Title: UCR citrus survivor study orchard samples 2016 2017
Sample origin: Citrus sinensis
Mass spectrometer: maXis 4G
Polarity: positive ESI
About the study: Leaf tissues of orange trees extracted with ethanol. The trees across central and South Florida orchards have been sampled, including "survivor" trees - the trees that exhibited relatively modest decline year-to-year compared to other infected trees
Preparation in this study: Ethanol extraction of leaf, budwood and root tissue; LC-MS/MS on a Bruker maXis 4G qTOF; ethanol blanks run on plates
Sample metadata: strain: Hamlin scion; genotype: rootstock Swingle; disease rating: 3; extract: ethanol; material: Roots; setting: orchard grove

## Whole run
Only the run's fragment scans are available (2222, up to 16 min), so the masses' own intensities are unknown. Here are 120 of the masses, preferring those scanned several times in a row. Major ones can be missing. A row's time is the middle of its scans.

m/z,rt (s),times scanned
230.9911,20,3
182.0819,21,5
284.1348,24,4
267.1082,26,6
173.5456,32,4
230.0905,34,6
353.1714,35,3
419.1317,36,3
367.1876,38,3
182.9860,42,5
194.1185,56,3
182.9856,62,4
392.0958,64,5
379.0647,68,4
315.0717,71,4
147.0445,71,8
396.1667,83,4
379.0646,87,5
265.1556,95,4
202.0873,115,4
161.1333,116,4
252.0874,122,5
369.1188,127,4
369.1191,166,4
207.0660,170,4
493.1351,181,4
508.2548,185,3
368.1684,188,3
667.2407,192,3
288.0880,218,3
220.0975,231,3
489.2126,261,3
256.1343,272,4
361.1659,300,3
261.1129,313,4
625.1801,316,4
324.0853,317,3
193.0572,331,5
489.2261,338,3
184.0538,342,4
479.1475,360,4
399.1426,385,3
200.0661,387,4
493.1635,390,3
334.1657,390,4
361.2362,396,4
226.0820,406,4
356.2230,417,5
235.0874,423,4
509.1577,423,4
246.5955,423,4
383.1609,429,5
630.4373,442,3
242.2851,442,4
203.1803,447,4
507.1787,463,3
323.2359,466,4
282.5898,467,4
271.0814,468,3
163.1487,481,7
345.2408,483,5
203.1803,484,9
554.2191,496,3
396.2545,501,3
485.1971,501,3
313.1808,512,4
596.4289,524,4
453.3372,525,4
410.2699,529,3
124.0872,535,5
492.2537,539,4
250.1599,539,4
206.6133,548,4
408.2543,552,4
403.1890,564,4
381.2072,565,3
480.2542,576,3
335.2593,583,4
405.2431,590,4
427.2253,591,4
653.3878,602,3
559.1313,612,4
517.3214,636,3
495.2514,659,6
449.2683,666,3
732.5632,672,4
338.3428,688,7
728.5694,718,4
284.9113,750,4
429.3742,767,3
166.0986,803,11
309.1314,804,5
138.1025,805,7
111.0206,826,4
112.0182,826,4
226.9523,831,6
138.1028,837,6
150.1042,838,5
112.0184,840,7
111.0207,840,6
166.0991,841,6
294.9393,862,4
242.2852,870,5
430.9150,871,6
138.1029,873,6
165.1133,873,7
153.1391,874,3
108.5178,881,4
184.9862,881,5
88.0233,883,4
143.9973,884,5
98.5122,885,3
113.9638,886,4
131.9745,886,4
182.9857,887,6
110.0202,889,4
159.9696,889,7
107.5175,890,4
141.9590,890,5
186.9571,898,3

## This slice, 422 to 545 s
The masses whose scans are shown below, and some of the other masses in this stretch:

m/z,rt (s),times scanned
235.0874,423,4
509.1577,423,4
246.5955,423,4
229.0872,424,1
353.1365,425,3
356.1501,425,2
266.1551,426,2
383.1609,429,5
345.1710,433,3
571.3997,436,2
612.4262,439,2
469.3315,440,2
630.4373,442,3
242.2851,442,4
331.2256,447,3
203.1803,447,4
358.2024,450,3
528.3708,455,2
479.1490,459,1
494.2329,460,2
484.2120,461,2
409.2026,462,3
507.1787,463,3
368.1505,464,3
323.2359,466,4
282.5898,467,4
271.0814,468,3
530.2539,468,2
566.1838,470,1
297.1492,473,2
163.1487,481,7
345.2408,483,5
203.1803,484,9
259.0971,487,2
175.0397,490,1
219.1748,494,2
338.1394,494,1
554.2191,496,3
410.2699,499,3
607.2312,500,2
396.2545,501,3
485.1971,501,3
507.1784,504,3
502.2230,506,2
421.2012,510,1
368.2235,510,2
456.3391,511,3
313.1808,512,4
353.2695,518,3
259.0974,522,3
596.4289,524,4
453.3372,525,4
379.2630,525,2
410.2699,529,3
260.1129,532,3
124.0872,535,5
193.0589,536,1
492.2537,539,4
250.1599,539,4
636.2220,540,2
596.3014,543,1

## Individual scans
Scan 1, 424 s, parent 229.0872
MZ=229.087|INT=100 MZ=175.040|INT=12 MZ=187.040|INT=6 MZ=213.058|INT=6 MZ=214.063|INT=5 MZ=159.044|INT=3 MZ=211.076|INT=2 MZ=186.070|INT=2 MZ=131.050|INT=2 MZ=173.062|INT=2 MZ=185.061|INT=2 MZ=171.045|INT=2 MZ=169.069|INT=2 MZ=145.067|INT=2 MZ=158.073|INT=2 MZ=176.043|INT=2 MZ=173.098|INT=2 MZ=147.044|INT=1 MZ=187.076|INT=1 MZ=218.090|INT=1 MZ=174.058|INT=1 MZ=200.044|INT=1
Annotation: Ion formula C14H13O3+; adduct and structure open. Confidence 1.00.

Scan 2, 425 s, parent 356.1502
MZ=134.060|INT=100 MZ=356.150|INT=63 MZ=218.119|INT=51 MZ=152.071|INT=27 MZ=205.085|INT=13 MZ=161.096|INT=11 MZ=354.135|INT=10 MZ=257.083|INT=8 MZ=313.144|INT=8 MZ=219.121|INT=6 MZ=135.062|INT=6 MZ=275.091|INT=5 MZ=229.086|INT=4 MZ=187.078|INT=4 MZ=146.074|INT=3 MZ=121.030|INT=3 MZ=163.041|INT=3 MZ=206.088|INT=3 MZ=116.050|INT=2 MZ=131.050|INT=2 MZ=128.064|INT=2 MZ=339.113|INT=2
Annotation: Ion C20H22NO5+, likely [M+H]+ of C20H21NO5; structure open. Confidence 0.92.

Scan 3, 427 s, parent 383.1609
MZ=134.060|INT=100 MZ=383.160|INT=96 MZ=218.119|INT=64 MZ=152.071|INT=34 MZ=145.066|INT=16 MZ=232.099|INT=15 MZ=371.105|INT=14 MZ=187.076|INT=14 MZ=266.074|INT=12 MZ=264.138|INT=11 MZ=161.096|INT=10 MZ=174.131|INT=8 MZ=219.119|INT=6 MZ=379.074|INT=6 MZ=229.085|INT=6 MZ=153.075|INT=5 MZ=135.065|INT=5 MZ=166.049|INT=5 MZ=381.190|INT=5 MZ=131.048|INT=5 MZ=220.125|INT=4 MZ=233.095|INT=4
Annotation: Ion C21H23N2O5+, likely [M+H]+ of C21H22N2O5; structure open. Confidence 0.91.

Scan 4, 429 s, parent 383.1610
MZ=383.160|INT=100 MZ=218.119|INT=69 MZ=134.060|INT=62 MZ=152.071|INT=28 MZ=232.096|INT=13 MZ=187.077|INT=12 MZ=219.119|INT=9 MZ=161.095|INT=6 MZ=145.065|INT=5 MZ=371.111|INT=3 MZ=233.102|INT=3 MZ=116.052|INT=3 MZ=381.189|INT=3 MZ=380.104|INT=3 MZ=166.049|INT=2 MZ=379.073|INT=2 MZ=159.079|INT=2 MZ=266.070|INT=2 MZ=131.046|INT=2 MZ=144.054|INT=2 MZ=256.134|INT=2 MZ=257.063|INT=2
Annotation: Peaks explained: 218.119 C13H16NO2+, 134.060 C8H8NO+. Ion C21H23N2O5+, likely [M+H]+ of C21H22N2O5; structure open. Confidence 0.92.

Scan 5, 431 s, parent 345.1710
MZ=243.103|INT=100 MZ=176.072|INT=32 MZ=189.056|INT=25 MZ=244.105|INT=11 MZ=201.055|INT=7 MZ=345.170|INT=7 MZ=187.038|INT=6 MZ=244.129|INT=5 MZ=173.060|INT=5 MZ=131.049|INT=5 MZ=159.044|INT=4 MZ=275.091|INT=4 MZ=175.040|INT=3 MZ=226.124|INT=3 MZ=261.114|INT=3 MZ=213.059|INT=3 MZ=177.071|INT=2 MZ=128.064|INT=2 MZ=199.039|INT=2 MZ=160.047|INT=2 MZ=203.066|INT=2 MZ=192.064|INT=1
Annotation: Ion C20H25O5+, likely [M+H]+ of C20H24O5; structure open. Confidence 0.97. Class: Coumarins and derivatives.
Ranked candidates for C20H24O5 [M+H]+: 7% C=C(C)C(COC(=O)CC(C)C)c1c(OC)ccc2ccc(=O)oc12; 5% COc1ccc2ccc(=O)oc2c1CC=C(C)COC(=O)CC(C)C; 88% something else

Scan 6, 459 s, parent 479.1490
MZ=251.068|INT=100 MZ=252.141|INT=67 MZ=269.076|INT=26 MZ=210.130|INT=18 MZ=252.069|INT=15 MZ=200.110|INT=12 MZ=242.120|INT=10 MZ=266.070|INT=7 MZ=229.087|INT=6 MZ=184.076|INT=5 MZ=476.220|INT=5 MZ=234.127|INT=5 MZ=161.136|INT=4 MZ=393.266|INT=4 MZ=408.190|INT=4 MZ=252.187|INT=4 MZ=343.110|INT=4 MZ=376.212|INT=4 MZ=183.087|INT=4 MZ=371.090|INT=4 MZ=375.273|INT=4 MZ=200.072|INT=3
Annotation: Ion formula C28H24NaO6+; adduct and structure open. This scan alone may not settle the call. Confidence 0.95.

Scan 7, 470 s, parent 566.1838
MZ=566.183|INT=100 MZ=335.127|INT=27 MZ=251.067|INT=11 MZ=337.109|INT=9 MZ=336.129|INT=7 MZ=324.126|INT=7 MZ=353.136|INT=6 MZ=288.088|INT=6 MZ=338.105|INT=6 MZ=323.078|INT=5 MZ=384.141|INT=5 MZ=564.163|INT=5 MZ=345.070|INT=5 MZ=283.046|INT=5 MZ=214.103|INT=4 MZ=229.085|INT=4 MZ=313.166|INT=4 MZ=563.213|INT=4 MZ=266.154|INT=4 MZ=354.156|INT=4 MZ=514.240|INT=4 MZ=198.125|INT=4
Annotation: Ranked ion formulas (unconfirmed): C21H32N3O15+, score 0.09. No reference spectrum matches.

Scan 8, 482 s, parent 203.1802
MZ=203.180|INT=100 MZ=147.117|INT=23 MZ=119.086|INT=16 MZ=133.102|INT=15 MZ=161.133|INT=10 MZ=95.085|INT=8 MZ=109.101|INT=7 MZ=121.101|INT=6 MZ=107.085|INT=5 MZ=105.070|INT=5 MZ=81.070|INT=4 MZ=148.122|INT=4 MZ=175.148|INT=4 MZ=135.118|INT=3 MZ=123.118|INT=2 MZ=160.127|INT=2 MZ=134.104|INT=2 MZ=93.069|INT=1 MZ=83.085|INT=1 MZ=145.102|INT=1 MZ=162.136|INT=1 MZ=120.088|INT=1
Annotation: Assigned product ions: 161.133 C12H17+, 147.117 C11H15+, 133.102 C10H13+, 119.086 C9H11+. Ion formula C15H23+; adduct and structure open. Confidence 1.00.

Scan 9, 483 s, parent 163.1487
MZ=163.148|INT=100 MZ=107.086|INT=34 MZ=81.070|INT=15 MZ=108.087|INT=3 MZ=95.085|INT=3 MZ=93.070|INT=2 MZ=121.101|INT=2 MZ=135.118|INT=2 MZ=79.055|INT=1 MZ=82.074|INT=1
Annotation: Ion formula C12H19+; adduct and structure open. Confidence 1.00.

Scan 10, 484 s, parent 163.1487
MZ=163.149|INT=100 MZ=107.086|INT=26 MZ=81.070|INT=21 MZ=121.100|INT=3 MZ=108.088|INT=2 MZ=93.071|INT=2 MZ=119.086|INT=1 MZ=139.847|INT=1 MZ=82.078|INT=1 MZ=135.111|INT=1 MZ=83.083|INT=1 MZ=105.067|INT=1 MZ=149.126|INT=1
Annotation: Ion formula C12H19+; adduct and structure open. Confidence 1.00.

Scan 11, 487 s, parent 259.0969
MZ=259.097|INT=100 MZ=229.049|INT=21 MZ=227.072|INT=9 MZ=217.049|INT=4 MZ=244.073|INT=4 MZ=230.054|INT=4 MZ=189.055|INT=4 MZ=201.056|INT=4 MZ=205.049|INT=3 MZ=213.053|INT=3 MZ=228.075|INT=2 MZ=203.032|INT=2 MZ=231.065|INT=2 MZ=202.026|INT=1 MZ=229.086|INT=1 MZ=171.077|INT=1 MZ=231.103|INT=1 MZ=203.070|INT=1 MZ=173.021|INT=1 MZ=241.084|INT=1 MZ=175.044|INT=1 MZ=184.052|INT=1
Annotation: Assigned ions: 229.049 C13H9O4+, 217.049 C12H9O4+. Ion formula C15H15O4+; adduct and structure open. Confidence 1.00. Class: Coumarins and derivatives.

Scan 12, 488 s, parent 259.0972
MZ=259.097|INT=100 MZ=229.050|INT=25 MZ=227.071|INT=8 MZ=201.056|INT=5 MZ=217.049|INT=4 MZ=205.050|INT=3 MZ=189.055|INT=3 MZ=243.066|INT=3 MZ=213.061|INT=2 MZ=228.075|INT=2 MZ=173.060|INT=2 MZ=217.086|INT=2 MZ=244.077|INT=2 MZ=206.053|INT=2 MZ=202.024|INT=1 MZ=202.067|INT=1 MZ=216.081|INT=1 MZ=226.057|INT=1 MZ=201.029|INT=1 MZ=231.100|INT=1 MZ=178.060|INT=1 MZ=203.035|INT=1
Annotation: Ion formula C15H15O4+; adduct and structure open. Confidence 1.00.

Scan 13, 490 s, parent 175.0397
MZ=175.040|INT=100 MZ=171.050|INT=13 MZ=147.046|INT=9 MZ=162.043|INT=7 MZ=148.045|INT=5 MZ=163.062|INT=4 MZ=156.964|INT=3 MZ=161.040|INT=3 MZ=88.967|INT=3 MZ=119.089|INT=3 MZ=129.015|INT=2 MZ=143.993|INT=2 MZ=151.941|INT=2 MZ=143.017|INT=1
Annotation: Neutral losses: CO to 147.046. Ion formula C10H7O3+; adduct and structure open. This scan alone may not settle the call.

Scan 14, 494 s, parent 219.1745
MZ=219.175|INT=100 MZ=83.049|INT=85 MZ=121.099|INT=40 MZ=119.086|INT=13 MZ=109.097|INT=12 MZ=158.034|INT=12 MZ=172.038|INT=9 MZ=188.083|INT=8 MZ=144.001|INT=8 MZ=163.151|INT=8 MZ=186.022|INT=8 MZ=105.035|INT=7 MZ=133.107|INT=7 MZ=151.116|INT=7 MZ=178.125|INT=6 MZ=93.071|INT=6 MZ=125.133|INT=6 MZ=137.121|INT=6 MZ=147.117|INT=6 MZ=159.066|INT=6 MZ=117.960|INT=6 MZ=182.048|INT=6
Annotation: Ion formula C15H23O+; adduct and structure open. Confidence 0.98.
Ranked candidates for C15H22O [M+H]+: 24% Turmerone, CC(C)=CC(=O)CC(C)C1=CCC(C)=CC1; 11% Curlone, C=C1C=CC(C(C)CC(=O)C=C(C)C)CC1; 7% CC(C)=CC(=O)C=C1C=C(C)CC(C)(C)C1; 58% something else

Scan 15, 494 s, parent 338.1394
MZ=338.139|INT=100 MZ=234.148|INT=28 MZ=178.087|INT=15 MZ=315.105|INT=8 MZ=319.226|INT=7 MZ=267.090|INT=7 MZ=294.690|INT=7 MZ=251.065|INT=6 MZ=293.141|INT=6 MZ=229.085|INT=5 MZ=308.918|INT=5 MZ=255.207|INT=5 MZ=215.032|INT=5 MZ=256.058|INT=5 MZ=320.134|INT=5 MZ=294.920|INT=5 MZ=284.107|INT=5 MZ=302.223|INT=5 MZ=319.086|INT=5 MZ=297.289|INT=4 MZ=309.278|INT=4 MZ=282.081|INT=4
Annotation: Neutral losses: 3 H2O to 284.107. Best ion formula, uncertain: C20H20NO4+.

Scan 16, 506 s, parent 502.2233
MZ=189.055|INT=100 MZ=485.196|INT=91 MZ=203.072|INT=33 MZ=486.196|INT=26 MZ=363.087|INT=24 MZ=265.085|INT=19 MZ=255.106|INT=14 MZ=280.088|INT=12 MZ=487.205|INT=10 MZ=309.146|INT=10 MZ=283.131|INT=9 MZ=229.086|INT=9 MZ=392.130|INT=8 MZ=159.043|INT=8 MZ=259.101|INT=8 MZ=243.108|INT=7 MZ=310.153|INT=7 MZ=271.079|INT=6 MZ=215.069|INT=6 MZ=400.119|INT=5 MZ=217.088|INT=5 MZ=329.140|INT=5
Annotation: Ion formula C30H32NO6+; adduct and structure open. Confidence 1.00. Class: Coumarins and derivatives.

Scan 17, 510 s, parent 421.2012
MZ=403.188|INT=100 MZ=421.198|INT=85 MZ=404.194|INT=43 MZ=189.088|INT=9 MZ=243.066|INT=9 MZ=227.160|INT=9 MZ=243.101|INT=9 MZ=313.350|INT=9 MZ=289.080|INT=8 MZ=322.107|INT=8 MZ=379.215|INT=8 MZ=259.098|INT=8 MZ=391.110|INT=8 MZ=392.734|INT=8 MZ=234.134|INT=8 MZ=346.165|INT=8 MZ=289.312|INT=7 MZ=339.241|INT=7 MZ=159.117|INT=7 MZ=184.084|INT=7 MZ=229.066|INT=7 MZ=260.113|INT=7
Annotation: Neutral losses: H2O to 403.188. Best ion formula, uncertain: C24H30NaO5+. This ion alone may not settle the call. Confidence 0.87.

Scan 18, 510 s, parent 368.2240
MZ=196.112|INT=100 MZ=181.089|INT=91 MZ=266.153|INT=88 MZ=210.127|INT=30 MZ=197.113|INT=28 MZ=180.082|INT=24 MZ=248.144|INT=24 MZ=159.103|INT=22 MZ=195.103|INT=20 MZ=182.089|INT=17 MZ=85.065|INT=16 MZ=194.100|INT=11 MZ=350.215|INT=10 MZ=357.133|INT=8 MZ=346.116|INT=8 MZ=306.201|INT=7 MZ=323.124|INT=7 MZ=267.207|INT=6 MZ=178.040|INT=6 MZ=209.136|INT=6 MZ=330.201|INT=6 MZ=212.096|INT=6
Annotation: Assigned ions: 266.153 C18H20NO+, 248.144 C18H18N+, 210.127 C15H16N+, 196.112 C14H14N+. Ion formula C23H30NO3+; adduct and structure open. Confidence 0.99.

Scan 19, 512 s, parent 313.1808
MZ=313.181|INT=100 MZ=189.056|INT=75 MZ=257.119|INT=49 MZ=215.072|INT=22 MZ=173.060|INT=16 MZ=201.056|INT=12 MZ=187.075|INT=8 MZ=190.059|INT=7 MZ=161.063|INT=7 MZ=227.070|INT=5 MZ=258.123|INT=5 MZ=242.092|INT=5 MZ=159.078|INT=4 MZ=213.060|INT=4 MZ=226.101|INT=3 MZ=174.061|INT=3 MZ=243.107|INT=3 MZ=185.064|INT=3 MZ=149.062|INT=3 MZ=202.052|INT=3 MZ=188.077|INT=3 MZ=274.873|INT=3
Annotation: Ion C20H25O3+, likely [M+H]+ of C20H24O3; structure open. Confidence 0.94.

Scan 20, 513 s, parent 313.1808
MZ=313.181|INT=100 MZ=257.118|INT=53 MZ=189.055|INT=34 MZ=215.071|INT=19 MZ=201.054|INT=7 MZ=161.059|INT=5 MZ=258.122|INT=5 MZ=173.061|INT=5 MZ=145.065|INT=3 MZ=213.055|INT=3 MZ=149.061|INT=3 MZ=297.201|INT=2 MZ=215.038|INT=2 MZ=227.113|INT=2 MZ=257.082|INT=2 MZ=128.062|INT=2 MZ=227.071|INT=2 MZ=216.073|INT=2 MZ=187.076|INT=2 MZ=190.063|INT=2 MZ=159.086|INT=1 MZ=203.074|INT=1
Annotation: Ion C20H25O3+, likely [M+H]+ of C20H24O3; structure open. Confidence 0.94.

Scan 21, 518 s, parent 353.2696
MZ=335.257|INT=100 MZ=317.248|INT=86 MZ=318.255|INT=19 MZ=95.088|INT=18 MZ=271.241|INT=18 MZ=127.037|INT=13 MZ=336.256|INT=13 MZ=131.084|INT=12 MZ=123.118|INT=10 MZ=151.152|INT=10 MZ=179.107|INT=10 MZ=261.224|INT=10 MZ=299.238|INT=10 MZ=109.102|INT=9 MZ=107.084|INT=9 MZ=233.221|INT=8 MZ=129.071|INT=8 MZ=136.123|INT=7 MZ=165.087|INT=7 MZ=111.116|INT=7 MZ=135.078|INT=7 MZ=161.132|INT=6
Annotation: Fragment formulas: 335.257 C21H35O3+, 317.248 C21H33O2+. Ion C21H37O4+, likely [M+H]+ of C21H36O4; structure open. Confidence 0.71.

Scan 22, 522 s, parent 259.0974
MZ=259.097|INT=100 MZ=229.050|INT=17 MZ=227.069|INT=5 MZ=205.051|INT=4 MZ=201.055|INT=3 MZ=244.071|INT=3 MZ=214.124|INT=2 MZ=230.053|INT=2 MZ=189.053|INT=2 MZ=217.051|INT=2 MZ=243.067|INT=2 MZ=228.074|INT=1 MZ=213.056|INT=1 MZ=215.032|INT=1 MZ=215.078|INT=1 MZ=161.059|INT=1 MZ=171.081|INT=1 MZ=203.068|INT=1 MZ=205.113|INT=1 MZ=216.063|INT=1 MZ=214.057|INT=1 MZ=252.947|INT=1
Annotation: Fragments: 229.050 C13H9O4+, 227.069 C14H11O3+. Ion formula C15H15O4+; adduct and structure open. Confidence 1.00.

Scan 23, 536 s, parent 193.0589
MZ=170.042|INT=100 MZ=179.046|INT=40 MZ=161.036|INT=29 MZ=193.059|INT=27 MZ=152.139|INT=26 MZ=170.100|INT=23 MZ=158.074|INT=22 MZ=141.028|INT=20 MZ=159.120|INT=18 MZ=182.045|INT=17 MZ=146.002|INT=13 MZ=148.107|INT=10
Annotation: Fragments with one fitting formula: 141.028 C5H5N2O3+. No formula scored well. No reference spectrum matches.

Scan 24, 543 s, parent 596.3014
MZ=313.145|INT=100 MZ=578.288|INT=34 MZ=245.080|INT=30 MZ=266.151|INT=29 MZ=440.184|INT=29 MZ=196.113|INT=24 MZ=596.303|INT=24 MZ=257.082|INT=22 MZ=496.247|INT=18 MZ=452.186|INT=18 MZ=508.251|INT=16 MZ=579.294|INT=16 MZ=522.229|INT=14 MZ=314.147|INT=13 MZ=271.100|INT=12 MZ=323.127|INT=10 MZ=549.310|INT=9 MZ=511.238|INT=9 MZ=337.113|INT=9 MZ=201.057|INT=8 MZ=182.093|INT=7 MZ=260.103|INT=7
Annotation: Neutral losses: H2O to 578.288. Ranked ion formulas (unconfirmed): C25H46N3O13+, score 0.08. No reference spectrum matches.

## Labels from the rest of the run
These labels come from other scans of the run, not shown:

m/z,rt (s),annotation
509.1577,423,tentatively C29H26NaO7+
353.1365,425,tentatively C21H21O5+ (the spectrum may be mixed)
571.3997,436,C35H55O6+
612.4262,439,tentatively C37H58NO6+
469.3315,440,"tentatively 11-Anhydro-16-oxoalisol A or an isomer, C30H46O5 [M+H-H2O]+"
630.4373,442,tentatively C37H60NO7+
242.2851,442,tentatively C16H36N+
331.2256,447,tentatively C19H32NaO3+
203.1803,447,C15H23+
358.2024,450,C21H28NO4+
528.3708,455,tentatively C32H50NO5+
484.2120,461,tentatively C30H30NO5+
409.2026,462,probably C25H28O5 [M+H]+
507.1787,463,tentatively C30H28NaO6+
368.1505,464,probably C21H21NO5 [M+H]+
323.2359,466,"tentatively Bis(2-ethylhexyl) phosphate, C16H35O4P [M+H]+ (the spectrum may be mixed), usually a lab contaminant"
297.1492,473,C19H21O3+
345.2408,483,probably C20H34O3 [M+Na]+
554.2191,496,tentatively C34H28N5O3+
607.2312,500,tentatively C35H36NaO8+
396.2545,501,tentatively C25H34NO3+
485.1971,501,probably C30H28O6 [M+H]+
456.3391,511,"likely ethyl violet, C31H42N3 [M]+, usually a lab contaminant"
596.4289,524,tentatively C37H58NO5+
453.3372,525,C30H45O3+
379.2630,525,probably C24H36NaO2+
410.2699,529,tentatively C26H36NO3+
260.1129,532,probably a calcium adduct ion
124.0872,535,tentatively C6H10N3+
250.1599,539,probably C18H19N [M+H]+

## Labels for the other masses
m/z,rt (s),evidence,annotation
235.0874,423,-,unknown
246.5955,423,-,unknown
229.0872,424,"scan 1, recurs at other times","C14H13O3+ (perhaps background, or a peak's tail)"
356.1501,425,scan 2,probably C20H21NO5 [M+H]+
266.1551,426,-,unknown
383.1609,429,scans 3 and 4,probably C21H22N2O5 [M+H]+
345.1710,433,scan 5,probably C20H24O5 [M+H]+
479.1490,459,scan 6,probably C28H24NaO6+
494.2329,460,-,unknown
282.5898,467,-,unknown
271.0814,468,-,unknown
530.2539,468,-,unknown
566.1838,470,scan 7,unknown
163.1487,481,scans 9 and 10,C12H19+
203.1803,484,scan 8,C15H23+
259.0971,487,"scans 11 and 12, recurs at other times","C15H15O4+ (perhaps background, or a peak's tail)"
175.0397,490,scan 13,probably C10H7O3+
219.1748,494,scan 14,C15H23O+
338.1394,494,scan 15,tentatively C20H20NO4+
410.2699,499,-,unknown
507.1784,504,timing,probably [M+Na]+ of the molecule that gives 485.1971 (C30H28O6)
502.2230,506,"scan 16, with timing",probably [M+NH4]+ of the molecule that gives 485.1971 (C30H28O6)
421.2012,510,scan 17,tentatively C24H30NaO5+
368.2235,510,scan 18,C23H30NO3+
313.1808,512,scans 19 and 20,probably C20H24O3 [M+H]+
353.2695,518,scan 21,probably C21H36O4 [M+H]+
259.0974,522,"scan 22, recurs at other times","C15H15O4+ (perhaps background, or a peak's tail)"
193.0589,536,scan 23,unknown
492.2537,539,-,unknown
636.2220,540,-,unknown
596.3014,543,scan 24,unknown

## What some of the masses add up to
- At 501 s, 3 masses probably come from one molecule, C30H28O6: 485.1971 [M+H]+, 507.1784 [M+Na]+ and 502.2230 [M+NH4]+.